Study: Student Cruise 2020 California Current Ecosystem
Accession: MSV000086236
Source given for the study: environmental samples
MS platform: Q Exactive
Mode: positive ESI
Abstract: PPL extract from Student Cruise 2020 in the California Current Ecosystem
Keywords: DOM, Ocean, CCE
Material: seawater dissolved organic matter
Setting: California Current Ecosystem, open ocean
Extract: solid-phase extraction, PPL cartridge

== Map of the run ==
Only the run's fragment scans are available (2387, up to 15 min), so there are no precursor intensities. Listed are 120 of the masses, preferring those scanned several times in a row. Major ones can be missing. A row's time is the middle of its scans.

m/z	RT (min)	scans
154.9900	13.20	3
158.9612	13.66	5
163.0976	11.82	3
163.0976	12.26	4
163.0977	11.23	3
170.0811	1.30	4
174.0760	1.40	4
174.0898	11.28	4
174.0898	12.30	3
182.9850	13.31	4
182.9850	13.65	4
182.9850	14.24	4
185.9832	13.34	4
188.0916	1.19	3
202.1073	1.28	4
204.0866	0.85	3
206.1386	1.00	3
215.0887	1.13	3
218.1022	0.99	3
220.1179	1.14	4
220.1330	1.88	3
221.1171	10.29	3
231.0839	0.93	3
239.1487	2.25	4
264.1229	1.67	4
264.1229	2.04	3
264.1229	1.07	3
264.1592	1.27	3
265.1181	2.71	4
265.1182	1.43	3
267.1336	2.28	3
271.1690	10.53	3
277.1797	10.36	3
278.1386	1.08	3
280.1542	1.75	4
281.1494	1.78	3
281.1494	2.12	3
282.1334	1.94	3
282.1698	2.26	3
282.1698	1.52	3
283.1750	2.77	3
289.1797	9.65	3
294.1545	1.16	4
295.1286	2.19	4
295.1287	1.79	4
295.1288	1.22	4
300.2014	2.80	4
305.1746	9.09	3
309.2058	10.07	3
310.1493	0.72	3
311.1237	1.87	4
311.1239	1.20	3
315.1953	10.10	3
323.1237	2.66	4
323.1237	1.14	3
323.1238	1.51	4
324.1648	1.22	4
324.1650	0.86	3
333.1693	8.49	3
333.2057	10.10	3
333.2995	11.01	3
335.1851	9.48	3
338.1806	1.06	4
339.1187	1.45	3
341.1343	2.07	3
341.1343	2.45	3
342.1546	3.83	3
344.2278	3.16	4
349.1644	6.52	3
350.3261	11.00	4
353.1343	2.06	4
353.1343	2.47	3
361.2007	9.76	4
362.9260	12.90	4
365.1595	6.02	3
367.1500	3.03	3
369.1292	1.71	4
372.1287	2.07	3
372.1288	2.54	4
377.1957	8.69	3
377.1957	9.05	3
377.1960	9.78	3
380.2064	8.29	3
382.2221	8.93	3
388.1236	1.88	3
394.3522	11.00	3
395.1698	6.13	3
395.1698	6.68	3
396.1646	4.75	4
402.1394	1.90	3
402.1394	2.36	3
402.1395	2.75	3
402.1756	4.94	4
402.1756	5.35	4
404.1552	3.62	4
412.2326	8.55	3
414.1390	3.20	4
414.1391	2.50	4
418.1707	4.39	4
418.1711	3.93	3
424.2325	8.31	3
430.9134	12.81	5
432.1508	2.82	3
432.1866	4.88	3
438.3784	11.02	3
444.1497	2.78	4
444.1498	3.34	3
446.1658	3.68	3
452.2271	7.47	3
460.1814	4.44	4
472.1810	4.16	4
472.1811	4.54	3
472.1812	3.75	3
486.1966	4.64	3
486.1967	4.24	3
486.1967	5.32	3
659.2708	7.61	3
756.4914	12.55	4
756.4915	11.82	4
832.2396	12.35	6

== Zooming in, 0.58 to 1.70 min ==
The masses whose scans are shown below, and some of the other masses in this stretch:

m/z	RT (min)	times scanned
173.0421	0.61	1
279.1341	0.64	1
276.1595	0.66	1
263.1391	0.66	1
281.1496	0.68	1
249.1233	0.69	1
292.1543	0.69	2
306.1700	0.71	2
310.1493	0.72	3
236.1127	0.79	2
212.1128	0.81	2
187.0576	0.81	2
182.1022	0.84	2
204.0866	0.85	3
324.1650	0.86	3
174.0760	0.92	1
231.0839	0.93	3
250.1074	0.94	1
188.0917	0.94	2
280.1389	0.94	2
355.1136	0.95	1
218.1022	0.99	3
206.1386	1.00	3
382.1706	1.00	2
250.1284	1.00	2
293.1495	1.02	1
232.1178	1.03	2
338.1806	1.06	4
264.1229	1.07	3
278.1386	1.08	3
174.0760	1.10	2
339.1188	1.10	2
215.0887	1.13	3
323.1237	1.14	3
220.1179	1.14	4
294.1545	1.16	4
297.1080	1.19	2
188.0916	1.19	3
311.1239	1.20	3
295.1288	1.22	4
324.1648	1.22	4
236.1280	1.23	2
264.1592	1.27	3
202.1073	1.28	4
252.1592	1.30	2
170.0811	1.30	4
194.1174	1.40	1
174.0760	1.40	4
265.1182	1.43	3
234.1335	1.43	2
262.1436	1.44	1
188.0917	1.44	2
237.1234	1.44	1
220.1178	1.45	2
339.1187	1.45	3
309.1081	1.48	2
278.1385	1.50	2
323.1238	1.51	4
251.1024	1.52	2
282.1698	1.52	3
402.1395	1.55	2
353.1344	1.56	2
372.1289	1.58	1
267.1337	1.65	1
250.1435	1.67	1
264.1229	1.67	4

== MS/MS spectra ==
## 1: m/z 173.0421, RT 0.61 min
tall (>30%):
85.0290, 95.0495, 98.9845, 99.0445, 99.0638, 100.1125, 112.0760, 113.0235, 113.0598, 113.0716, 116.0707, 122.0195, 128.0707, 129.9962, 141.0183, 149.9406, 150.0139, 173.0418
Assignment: No formula scored well. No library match.

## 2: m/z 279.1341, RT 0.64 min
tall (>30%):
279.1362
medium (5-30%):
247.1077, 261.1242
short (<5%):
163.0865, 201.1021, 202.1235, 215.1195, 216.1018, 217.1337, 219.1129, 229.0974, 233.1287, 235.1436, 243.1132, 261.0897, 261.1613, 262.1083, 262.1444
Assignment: Composition C14H19N2O4+; not identified further.
Peak formulas, by exact mass:
  163.0865 = C9H11N2O+
  201.1021 = C12H13N2O+ loss of C2H6O3
  202.1235 = C13H16NO+ loss of CH3NO3
  216.1018 = C13H14NO2+ loss of CH5NO2
  217.1337 = C13H17N2O+ loss of CH2O3
  219.1129 = C12H15N2O2+ loss of C2H4O2
  229.0974 = C13H13N2O2+
  233.1287 = C13H17N2O2+ loss of CH2O2
  243.1132 = C14H15N2O2+ loss of 2 H2O
  247.1077 = C13H15N2O3+ loss of CH4O
  261.1242 = C14H17N2O3+ loss of H2O
  262.1083 = C14H16NO4+ loss of NH3
  279.1362 = C14H19N2O4+ (precursor)

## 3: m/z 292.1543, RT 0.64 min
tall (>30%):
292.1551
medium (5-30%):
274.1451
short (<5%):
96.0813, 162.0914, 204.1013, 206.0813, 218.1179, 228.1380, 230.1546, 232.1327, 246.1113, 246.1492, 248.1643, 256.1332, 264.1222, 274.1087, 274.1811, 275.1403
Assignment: Composition C16H22NO4+; not identified further.
Peak formulas, by exact mass:
  96.0813 = C6H10N+
  162.0914 = C10H12NO+
  206.0813 = C11H12NO3+ loss of C5H10O
  218.1179 = C13H16NO2+ loss of C3H6O2
  228.1380 = C15H18NO+ loss of CH2O2 + H2O
  230.1546 = C15H20NO+ loss of CH2O3
  246.1492 = C15H20NO2+ loss of CH2O2
  248.1643 = C15H22NO2+ loss of CO2
  256.1332 = C16H18NO2+ loss of 2 H2O
  274.1451 = C16H20NO3+ loss of H2O
  292.1551 = C16H22NO4+ (precursor)
Possible structures for C16H21NO4 [M+H]+ (probability):
  O=C1CC2CC3C(=O)C4(O)N5CCCC13C4(C2)C(O)CC5 (26%)
  O=C1CC2=C(CCCN3CCC45OC4CC(O)CC235)CO1 (in silico) (3%)
  none of these (71%)

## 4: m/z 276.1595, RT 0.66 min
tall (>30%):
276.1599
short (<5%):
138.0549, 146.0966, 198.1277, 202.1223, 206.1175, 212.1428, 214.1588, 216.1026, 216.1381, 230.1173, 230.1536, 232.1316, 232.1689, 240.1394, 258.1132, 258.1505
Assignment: Composition C16H22NO3+; not identified further.
Peak formulas, by exact mass:
  138.0549 = C7H8NO2+
  146.0966 = C10H12N+
  198.1277 = C14H16N+ loss of C2H6O3
  202.1223 = C13H16NO+ loss of C3H6O2
  206.1175 = C12H16NO2+ loss of C4H6O
  214.1588 = C15H20N+ loss of CH2O3
  216.1026 = C13H14NO2+ loss of C3H8O
  216.1381 = C14H18NO+ loss of C2H4O2
  230.1173 = C14H16NO2+ loss of C2H6O
  230.1536 = C15H20NO+ loss of CH2O2
  240.1394 = C16H18NO+ loss of 2 H2O
  258.1505 = C16H20NO2+ loss of H2O
  276.1599 = C16H22NO3+ (precursor)

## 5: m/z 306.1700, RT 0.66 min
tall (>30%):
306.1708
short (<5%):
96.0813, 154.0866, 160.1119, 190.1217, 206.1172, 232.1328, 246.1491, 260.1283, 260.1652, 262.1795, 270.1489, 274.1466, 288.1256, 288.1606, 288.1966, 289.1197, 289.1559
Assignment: Composition C17H24NO4+; not identified further.
Peak formulas, by exact mass:
  96.0813 = C6H10N+
  154.0866 = C8H12NO2+
  160.1119 = C11H14N+
  206.1172 = C12H16NO2+
  246.1491 = C15H20NO2+ loss of C2H4O2
  260.1283 = C15H18NO3+ loss of C2H6O
  260.1652 = C16H22NO2+ loss of CH2O2
  270.1489 = C17H20NO2+ loss of 2 H2O
  288.1606 = C17H22NO3+ loss of H2O
  306.1708 = C17H24NO4+ (precursor)

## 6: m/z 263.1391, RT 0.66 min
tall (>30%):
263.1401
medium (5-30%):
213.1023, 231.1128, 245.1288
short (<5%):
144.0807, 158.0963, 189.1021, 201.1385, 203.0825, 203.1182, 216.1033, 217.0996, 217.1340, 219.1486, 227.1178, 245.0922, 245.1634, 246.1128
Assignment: Composition C14H19N2O3+; not identified further.
Peak formulas, by exact mass:
  144.0807 = C10H10N+
  158.0963 = C11H12N+
  189.1021 = C11H13N2O+ loss of C3H6O2
  201.1385 = C13H17N2+ loss of CH2O3
  203.0825 = C11H11N2O2+ loss of C3H8O
  203.1182 = C12H15N2O+ loss of C2H4O2
  213.1023 = C13H13N2O+
  216.1033 = C13H14NO2+ loss of CH5NO
  217.1340 = C13H17N2O+ loss of CH2O2
  227.1178 = C14H15N2O+ loss of 2 H2O
  231.1128 = C13H15N2O2+ loss of CH4O
  245.1288 = C14H17N2O2+ loss of H2O
  246.1128 = C14H16NO3+ loss of NH3
  263.1401 = C14H19N2O3+ (precursor)

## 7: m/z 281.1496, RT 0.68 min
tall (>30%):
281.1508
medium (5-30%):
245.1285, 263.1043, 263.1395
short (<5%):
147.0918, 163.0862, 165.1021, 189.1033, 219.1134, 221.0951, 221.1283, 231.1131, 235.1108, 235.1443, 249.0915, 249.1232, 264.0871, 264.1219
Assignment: Composition C14H21N2O4+; not identified further.
Peak formulas, by exact mass:
  147.0918 = C9H11N2+
  163.0862 = C9H11N2O+
  165.1021 = C9H13N2O+
  189.1033 = C11H13N2O+ loss of C3H8O3
  219.1134 = C12H15N2O2+ loss of C2H6O2
  221.1283 = C12H17N2O2+ loss of C2H4O2
  231.1131 = C13H15N2O2+
  235.1443 = C13H19N2O2+ loss of CH2O2
  245.1285 = C14H17N2O2+ loss of 2 H2O
  249.1232 = C13H17N2O3+ loss of CH4O
  263.1395 = C14H19N2O3+ loss of H2O
  281.1508 = C14H21N2O4+ (precursor)

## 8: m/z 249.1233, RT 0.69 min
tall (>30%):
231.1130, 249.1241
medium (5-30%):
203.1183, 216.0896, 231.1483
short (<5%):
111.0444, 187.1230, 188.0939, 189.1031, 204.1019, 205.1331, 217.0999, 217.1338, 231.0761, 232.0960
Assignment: Composition C13H17N2O3+; not identified further.
Peak formulas, by exact mass:
  203.1183 = C12H15N2O+ loss of CH2O2
  231.1130 = C13H15N2O2+ loss of H2O
  249.1241 = C13H17N2O3+ (precursor)

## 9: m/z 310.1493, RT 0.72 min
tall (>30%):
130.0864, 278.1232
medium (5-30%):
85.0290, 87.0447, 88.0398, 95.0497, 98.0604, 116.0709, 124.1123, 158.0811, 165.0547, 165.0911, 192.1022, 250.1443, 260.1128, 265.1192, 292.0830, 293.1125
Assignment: Composition C12H24NO8+; not identified further.
Peak formulas, by exact mass:
  85.0290 = C4H5O2+
  87.0447 = C4H7O2+
  88.0398 = C3H6NO2+
  95.0497 = C6H7O+
  98.0604 = C5H8NO+
  116.0709 = C5H10NO2+
  124.1123 = C8H14N+
  130.0864 = C6H12NO2+
  158.0811 = C7H12NO3+
  165.0547 = C9H9O3+
  165.0911 = C10H13O2+
  192.1022 = C11H14NO2+
  260.1128 = C11H18NO6+
  278.1232 = C11H20NO7+ loss of CH4O

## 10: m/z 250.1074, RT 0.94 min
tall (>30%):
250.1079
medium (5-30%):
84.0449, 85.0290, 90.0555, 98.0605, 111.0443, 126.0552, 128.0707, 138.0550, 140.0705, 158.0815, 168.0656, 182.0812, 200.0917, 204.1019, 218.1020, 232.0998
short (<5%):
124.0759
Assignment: Composition C13H16NO4+; not identified further.
Peak formulas, by exact mass:
  84.0449 = C4H6NO+
  85.0290 = C4H5O2+
  90.0555 = C3H8NO2+
  98.0605 = C5H8NO+
  111.0443 = C6H7O2+
  124.0759 = C7H10NO+
  126.0552 = C6H8NO2+
  128.0707 = C6H10NO2+
  138.0550 = C7H8NO2+
  140.0705 = C7H10NO2+
  158.0815 = C7H12NO3+ loss of C6H4O
  168.0656 = C8H10NO3+ loss of C5H6O
  182.0812 = C9H12NO3+ loss of C4H4O
  200.0917 = C9H14NO4+ loss of C4H2
  204.1019 = C12H14NO2+ loss of CH2O2
  250.1079 = C13H16NO4+ (precursor)

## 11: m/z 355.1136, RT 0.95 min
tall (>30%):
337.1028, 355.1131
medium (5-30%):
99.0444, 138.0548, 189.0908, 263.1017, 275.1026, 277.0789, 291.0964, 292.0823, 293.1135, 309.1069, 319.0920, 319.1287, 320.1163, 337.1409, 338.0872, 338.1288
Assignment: Ion C15H19N2O8+, likely [M+H]+ of C15H18N2O8; structure open.
Peak formulas, by exact mass:
  99.0444 = C5H7O2+
  138.0548 = C7H8NO2+
  189.0908 = C12H13O2+
  275.1026 = C14H15N2O4+ loss of CH4O4
  291.0964 = C11H17NO8+•
  292.0823 = C14H14NO6+ loss of CH5NO2
  293.1135 = C14H17N2O5+ loss of CH2O3
  319.0920 = C15H15N2O6+ loss of 2 H2O
  337.1028 = C15H17N2O7+ loss of H2O
  338.0872 = C15H16NO8+ loss of NH3
  355.1131 = C15H19N2O8+ (precursor)

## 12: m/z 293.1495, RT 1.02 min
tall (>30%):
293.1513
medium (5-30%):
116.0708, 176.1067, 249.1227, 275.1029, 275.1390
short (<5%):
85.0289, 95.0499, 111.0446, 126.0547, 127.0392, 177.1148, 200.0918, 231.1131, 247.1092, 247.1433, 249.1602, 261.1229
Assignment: Best ion formula, uncertain: C15H21N2O4+.
Peak formulas, by exact mass:
  85.0289 = C4H5O2+
  95.0499 = C6H7O+
  111.0446 = C6H7O2+
  116.0708 = C5H10NO2+
  126.0547 = C6H8NO2+
  127.0392 = C6H7O3+
  176.1067 = C11H14NO+
  200.0918 = C9H14NO4+ loss of C6H7N
  231.1131 = C13H15N2O2+ loss of C2H6O2
  247.1092 = C13H15N2O3+ loss of C2H6O
  249.1602 = C14H21N2O2+ loss of CO2
  261.1229 = C14H17N2O3+ loss of CH4O
  275.1390 = C15H19N2O3+ loss of H2O
  293.1513 = C15H21N2O4+ (precursor)

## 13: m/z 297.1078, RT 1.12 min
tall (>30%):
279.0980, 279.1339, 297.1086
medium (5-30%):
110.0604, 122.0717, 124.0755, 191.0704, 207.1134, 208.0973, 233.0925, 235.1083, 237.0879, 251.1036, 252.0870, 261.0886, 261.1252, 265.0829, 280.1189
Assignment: Ion C13H17N2O6+, likely [M+H]+ of C13H16N2O6; structure open.
Peak formulas, by exact mass:
  110.0604 = C6H8NO+
  124.0755 = C7H10NO+
  191.0704 = C11H11O3+
  207.1134 = C11H15N2O2+ loss of C2H2O4
  208.0973 = C11H14NO3+ loss of C2H3NO3
  233.0925 = C12H13N2O3+ loss of CH2O2 + H2O
  235.1083 = C12H15N2O3+ loss of CH2O3
  237.0879 = C11H13N2O4+ loss of C2H4O2
  251.1036 = C12H15N2O4+ loss of CH2O2
  252.0870 = C12H14NO5+ loss of CH3NO
  261.0886 = C13H13N2O4+ loss of 2 H2O
  265.0829 = C12H13N2O5+ loss of CH4O
  279.0980 = C13H15N2O5+ loss of H2O
  297.1086 = C13H17N2O6+ (precursor)

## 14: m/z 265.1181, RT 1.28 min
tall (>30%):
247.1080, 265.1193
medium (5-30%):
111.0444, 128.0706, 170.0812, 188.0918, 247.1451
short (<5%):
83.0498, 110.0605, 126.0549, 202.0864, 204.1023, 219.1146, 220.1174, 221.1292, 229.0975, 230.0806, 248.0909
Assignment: Composition C13H17N2O4+; not identified further.
Peak formulas, by exact mass:
  83.0498 = C5H7O+
  110.0605 = C6H8NO+
  111.0444 = C6H7O2+
  126.0549 = C6H8NO2+
  128.0706 = C6H10NO2+
  170.0812 = C8H12NO3+ loss of C5H5NO
  188.0918 = C8H14NO4+ loss of C5H3N
  202.0864 = C12H12NO2+ loss of CH5NO2
  204.1023 = C12H14NO2+ loss of CH3NO2
  221.1292 = C12H17N2O2+ loss of CO2
  229.0975 = C13H13N2O2+ loss of 2 H2O
  247.1080 = C13H15N2O3+ loss of H2O
  265.1193 = C13H17N2O4+ (precursor)

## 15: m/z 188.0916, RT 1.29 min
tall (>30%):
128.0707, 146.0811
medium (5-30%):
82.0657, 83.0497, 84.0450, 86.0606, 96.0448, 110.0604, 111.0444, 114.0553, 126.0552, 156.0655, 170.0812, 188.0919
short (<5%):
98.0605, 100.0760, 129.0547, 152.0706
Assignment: Composition C8H14NO4+; not identified further. Likely class: Organooxygen compounds. Possibly formed in the source.
Peak formulas, by exact mass:
  82.0657 = C5H8N+
  83.0497 = C5H7O+
  84.0450 = C4H6NO+
  86.0606 = C4H8NO+
  96.0448 = C5H6NO+ loss of C3H8O3
  98.0605 = C5H8NO+ loss of C3H6O3
  110.0604 = C6H8NO+ loss of C2H6O3
  111.0444 = C6H7O2+ loss of C2H7NO2
  114.0553 = C5H8NO2+ loss of C3H6O2
  126.0552 = C6H8NO2+ loss of C2H6O2
  128.0707 = C6H10NO2+ loss of C2H4O2
  146.0811 = C6H12NO3+ loss of C2H2O
  156.0655 = C7H10NO3+ loss of CH4O
  170.0812 = C8H12NO3+ loss of H2O
  188.0919 = C8H14NO4+ (precursor)

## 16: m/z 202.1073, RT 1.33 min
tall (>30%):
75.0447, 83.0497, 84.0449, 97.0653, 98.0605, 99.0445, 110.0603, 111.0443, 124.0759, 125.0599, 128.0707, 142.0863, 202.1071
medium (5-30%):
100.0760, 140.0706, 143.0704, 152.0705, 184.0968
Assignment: Composition C9H16NO4+; not identified further. Possibly formed in the source.
Peak formulas, by exact mass:
  75.0447 = C3H7O2+
  83.0497 = C5H7O+
  84.0449 = C4H6NO+
  97.0653 = C6H9O+
  98.0605 = C5H8NO+
  99.0445 = C5H7O2+
  100.0760 = C5H10NO+
  110.0603 = C6H8NO+ loss of C3H8O3
  111.0443 = C6H7O2+ loss of C3H9NO2
  124.0759 = C7H10NO+ loss of C2H6O3
  125.0599 = C7H9O2+ loss of C2H7NO2
  128.0707 = C6H10NO2+ loss of C3H6O2
  140.0706 = C7H10NO2+ loss of C2H6O2
  142.0863 = C7H12NO2+ loss of C2H4O2
  143.0704 = C7H11O3+ loss of C2H5NO
  152.0705 = C8H10NO2+
  184.0968 = C9H14NO3+ loss of H2O
  202.1071 = C9H16NO4+ (precursor)

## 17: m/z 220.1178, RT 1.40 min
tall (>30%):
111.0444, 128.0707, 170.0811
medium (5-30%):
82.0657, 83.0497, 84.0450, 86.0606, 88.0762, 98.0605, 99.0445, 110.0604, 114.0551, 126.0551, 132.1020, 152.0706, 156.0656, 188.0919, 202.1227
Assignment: Composition C9H18NO5+; not identified further. Likely class: Organooxygen compounds.
Peak formulas, by exact mass:
  82.0657 = C5H8N+
  83.0497 = C5H7O+
  84.0450 = C4H6NO+
  86.0606 = C4H8NO+
  88.0762 = C4H10NO+
  98.0605 = C5H8NO+
  99.0445 = C5H7O2+
  110.0604 = C6H8NO+
  111.0444 = C6H7O2+
  114.0551 = C5H8NO2+
  126.0551 = C6H8NO2+
  128.0707 = C6H10NO2+ loss of C3H8O3
  132.1020 = C6H14NO2+ loss of C3H4O3
  152.0706 = C8H10NO2+
  156.0656 = C7H10NO3+
  170.0811 = C8H12NO3+
  188.0919 = C8H14NO4+ loss of CH4O

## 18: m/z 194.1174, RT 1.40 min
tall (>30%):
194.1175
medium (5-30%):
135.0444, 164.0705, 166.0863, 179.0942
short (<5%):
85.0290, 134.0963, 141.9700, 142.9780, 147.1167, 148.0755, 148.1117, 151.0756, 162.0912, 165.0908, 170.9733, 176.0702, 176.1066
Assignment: Composition C11H16NO2+; not identified further.
Peak formulas, by exact mass:
  85.0290 = C4H5O2+
  134.0963 = C9H12N+ loss of C2H4O2
  135.0444 = C8H7O2+ loss of C3H9N
  148.0755 = C9H10NO+ loss of C2H6O
  148.1117 = C10H14N+ loss of CH2O2
  151.0756 = C9H11O2+ loss of C2H5N
  162.0912 = C10H12NO+ loss of CH4O
  164.0705 = C9H10NO2+ loss of C2H6
  165.0908 = C10H13O2+ loss of CH3N
  166.0863 = C9H12NO2+ loss of C2H4
  176.1066 = C11H14NO+ loss of H2O
  179.0942 = C10H13NO2+•
  194.1175 = C11H16NO2+ (precursor)

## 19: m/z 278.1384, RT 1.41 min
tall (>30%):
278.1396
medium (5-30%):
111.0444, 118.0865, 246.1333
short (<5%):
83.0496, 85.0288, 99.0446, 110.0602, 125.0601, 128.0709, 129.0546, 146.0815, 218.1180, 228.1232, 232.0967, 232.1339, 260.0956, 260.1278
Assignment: Composition C15H20NO4+; not identified further.
Peak formulas, by exact mass:
  83.0496 = C5H7O+
  85.0288 = C4H5O2+
  99.0446 = C5H7O2+
  110.0602 = C6H8NO+
  111.0444 = C6H7O2+
  118.0865 = C5H12NO2+
  125.0601 = C7H9O2+
  128.0709 = C6H10NO2+
  129.0546 = C6H9O3+
  146.0815 = C6H12NO3+
  218.1180 = C13H16NO2+ loss of C2H4O2
  228.1232 = C11H18NO4+ loss of C4H2
  232.0967 = C13H14NO3+ loss of C2H6O
  232.1339 = C14H18NO2+ loss of CH2O2
  260.1278 = C15H18NO3+ loss of H2O
  278.1396 = C15H20NO4+ (precursor)

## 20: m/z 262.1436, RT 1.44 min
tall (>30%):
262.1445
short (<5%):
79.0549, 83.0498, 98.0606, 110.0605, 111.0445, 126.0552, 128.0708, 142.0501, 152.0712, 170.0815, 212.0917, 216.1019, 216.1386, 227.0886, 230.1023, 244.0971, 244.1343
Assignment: Composition C15H20NO3+; not identified further.
Peak formulas, by exact mass:
  79.0549 = C6H7+
  83.0498 = C5H7O+
  98.0606 = C5H8NO+
  110.0605 = C6H8NO+
  111.0445 = C6H7O2+
  126.0552 = C6H8NO2+
  128.0708 = C6H10NO2+
  142.0501 = C6H8NO3+
  152.0712 = C8H10NO2+
  170.0815 = C8H12NO3+ loss of C7H8
  216.1019 = C13H14NO2+ loss of C2H6O
  216.1386 = C14H18NO+ loss of CH2O2
  244.1343 = C15H18NO2+ loss of H2O
  262.1445 = C15H20NO3+ (precursor)
Possible structures for C15H19NO3 [M+H]+ (probability):
  Ximoprofen, CC(C(=O)O)c1ccc(C2CCCC(=NO)C2)cc1 (12%)
  none of these (88%)

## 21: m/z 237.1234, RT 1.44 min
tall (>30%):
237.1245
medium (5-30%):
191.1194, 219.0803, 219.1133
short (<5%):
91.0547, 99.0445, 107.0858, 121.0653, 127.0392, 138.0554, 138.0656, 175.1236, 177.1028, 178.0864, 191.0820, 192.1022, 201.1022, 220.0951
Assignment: Composition C12H17N2O3+; not identified further.
Peak formulas, by exact mass:
  91.0547 = C7H7+
  99.0445 = C5H7O2+
  107.0858 = C8H11+
  121.0653 = C8H9O+
  127.0392 = C6H7O3+
  138.0554 = C7H8NO2+ loss of C5H9NO
  175.1236 = C11H15N2+ loss of CH2O3
  177.1028 = C10H13N2O+ loss of C2H4O2
  178.0864 = C10H12NO2+ loss of C2H5NO
  191.0820 = C10H11N2O2+ loss of C2H6O
  192.1022 = C11H14NO2+ loss of CH3NO
  201.1022 = C12H13N2O+ loss of 2 H2O
  219.1133 = C12H15N2O2+ loss of H2O
  237.1245 = C12H17N2O3+ (precursor)

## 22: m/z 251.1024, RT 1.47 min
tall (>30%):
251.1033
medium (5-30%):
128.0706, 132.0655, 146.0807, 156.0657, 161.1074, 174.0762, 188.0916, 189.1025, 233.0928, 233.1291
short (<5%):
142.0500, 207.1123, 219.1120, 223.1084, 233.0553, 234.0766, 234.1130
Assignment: Composition C12H15N2O4+; not identified further.
Peak formulas, by exact mass:
  128.0706 = C6H10NO2+
  132.0655 = C5H10NO3+
  142.0500 = C6H8NO3+
  146.0807 = C6H12NO3+
  156.0657 = C7H10NO3+ loss of C5H5NO
  161.1074 = C10H13N2+ loss of C2H2O4
  174.0762 = C7H12NO4+ loss of C5H3N
  189.1025 = C11H13N2O+ loss of CH2O3
  223.1084 = C11H15N2O3+ loss of CO
  233.0928 = C12H13N2O3+ loss of H2O
  234.0766 = C12H12NO4+ loss of NH3
  251.1033 = C12H15N2O4+ (precursor)

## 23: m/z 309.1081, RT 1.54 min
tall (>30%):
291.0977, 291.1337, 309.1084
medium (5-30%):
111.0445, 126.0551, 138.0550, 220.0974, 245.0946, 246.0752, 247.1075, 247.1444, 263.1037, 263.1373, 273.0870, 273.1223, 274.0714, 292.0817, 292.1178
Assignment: Composition C14H17N2O6+; not identified further.
Peak formulas, by exact mass:
  111.0445 = C6H7O2+
  126.0551 = C6H8NO2+
  138.0550 = C7H8NO2+
  220.0974 = C12H14NO3+ loss of C2H3NO3
  247.1075 = C13H15N2O3+ loss of CH2O3
  263.1037 = C13H15N2O4+ loss of CH2O2
  273.0870 = C14H13N2O4+ loss of 2 H2O
  274.0714 = C14H12NO5+ loss of H2O + NH3
  291.0977 = C14H15N2O5+ loss of H2O
  292.0817 = C14H14NO6+ loss of NH3
  309.1084 = C14H17N2O6+ (precursor)

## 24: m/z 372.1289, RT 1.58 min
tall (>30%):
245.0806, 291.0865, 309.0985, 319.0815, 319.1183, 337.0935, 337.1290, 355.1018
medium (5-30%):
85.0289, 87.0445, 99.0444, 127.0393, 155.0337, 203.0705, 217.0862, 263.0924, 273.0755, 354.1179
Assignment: Composition C16H22NO9+; not identified further.
Peak formulas, by exact mass:
  85.0289 = C4H5O2+
  87.0445 = C4H7O2+
  99.0444 = C5H7O2+
  127.0393 = C6H7O3+
  155.0337 = C7H7O4+
  203.0705 = C12H11O3+
  217.0862 = C13H13O3+
  245.0806 = C14H13O4+
  263.0924 = C14H15O5+
  273.0755 = C15H13O5+
  291.0865 = C15H15O6+
  309.0985 = C15H17O7+ loss of CH5NO2
  319.0815 = C16H15O7+ loss of 2 H2O + NH3
  337.0935 = C16H17O8+ loss of H2O + NH3
  354.1179 = C16H20NO8+ loss of H2O
  355.1018 = C16H19O9+ loss of NH3

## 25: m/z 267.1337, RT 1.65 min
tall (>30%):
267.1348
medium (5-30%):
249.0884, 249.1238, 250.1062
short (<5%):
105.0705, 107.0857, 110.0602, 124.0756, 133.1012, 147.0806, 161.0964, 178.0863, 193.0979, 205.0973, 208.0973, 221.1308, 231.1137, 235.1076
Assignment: Composition C13H19N2O4+; not identified further.
Peak formulas, by exact mass:
  105.0705 = C8H9+
  107.0857 = C8H11+
  110.0602 = C6H8NO+
  124.0756 = C7H10NO+
  133.1012 = C10H13+
  147.0806 = C10H11O+
  161.0964 = C11H13O+
  178.0863 = C10H12NO2+ loss of C3H7NO2
  193.0979 = C10H13N2O2+ loss of C3H6O2
  205.0973 = C11H13N2O2+ loss of C2H6O2
  208.0973 = C11H14NO3+ loss of C2H5NO
  231.1137 = C13H15N2O2+ loss of 2 H2O
  235.1076 = C12H15N2O3+ loss of CH4O
  249.1238 = C13H17N2O3+ loss of H2O
  267.1348 = C13H19N2O4+ (precursor)

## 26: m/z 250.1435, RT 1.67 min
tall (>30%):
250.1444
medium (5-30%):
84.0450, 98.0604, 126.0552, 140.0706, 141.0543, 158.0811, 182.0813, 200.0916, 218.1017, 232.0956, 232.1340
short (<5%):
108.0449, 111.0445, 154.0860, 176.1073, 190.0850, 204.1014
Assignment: Composition C14H20NO3+; not identified further.
Peak formulas, by exact mass:
  84.0450 = C4H6NO+
  98.0604 = C5H8NO+
  108.0449 = C6H6NO+
  111.0445 = C6H7O2+
  126.0552 = C6H8NO2+
  140.0706 = C7H10NO2+
  141.0543 = C7H9O3+
  154.0860 = C8H12NO2+ loss of C6H8O
  158.0811 = C7H12NO3+ loss of C7H8
  176.1073 = C11H14NO+ loss of C3H6O2
  182.0813 = C9H12NO3+ loss of C5H8
  204.1014 = C12H14NO2+ loss of C2H6O
  232.1340 = C14H18NO2+ loss of H2O
  250.1444 = C14H20NO3+ (precursor)

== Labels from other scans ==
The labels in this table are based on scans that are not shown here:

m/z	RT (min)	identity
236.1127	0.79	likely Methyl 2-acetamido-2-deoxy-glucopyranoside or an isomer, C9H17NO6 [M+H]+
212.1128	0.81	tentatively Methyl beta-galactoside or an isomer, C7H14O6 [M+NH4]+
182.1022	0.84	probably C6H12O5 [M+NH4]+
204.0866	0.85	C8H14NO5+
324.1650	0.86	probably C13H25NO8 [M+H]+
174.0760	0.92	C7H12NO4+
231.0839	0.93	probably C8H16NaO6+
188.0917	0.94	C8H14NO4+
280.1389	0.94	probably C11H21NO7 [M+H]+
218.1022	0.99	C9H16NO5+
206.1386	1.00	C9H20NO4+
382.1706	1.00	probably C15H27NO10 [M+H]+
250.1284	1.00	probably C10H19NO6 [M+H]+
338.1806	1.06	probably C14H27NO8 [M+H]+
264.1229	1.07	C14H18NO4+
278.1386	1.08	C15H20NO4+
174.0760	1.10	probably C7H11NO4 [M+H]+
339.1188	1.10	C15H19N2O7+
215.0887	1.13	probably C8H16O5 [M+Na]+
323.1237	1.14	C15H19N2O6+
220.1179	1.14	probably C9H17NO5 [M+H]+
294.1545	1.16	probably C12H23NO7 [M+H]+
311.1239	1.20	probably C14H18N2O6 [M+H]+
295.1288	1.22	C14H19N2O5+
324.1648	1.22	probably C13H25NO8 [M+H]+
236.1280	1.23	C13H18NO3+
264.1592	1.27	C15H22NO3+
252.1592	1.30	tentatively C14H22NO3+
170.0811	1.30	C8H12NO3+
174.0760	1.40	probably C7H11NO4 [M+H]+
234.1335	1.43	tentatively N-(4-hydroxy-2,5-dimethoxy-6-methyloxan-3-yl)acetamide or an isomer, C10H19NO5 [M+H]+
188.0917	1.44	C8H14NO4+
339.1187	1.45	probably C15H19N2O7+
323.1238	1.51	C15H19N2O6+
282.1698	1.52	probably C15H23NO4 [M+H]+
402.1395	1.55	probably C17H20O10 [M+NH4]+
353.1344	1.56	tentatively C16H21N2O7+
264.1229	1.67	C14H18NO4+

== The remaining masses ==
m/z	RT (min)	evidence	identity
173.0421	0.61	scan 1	not assigned
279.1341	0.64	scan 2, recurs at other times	C14H19N2O4+ (perhaps background, or a peak's tail)
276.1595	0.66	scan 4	C16H22NO3+
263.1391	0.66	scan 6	C14H19N2O3+
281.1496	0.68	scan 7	C14H21N2O4+
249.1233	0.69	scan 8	C13H17N2O3+
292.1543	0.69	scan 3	C16H22NO4+
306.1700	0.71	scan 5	C17H24NO4+
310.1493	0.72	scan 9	C12H24NO8+
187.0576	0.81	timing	probably [M+Na]+ of the molecule that gives 182.1022 (C6H12O5)
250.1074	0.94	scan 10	C13H16NO4+
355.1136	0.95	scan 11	probably C15H18N2O8 [M+H]+
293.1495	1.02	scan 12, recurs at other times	tentatively C15H21N2O4+ (perhaps background, or a peak's tail)
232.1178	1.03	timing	probably [M+H-H2O]+ of the molecule that gives 250.1284 (C10H19NO6)
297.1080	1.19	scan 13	probably C13H16N2O6 [M+H]+
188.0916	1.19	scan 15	C8H14NO4+
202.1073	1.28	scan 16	C9H16NO4+
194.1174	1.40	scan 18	C11H16NO2+
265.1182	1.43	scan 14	C13H17N2O4+
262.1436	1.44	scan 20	C15H20NO3+
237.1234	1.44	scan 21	C12H17N2O3+
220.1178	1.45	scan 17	C9H18NO5+
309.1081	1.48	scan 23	C14H17N2O6+
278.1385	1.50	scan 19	C15H20NO4+
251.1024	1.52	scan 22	C12H15N2O4+
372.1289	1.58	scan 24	C16H22NO9+
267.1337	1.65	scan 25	C13H19N2O4+
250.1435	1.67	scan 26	C14H20NO3+

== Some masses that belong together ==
- At 0.84 min, 2 masses probably come from one molecule, C6H12O5: 182.1022 [M+NH4]+ and 187.0576 [M+Na]+.
- At 1.00 min, 2 masses probably come from one molecule, C10H19NO6: 250.1284 [M+H]+ and 232.1178 [M+H-H2O]+.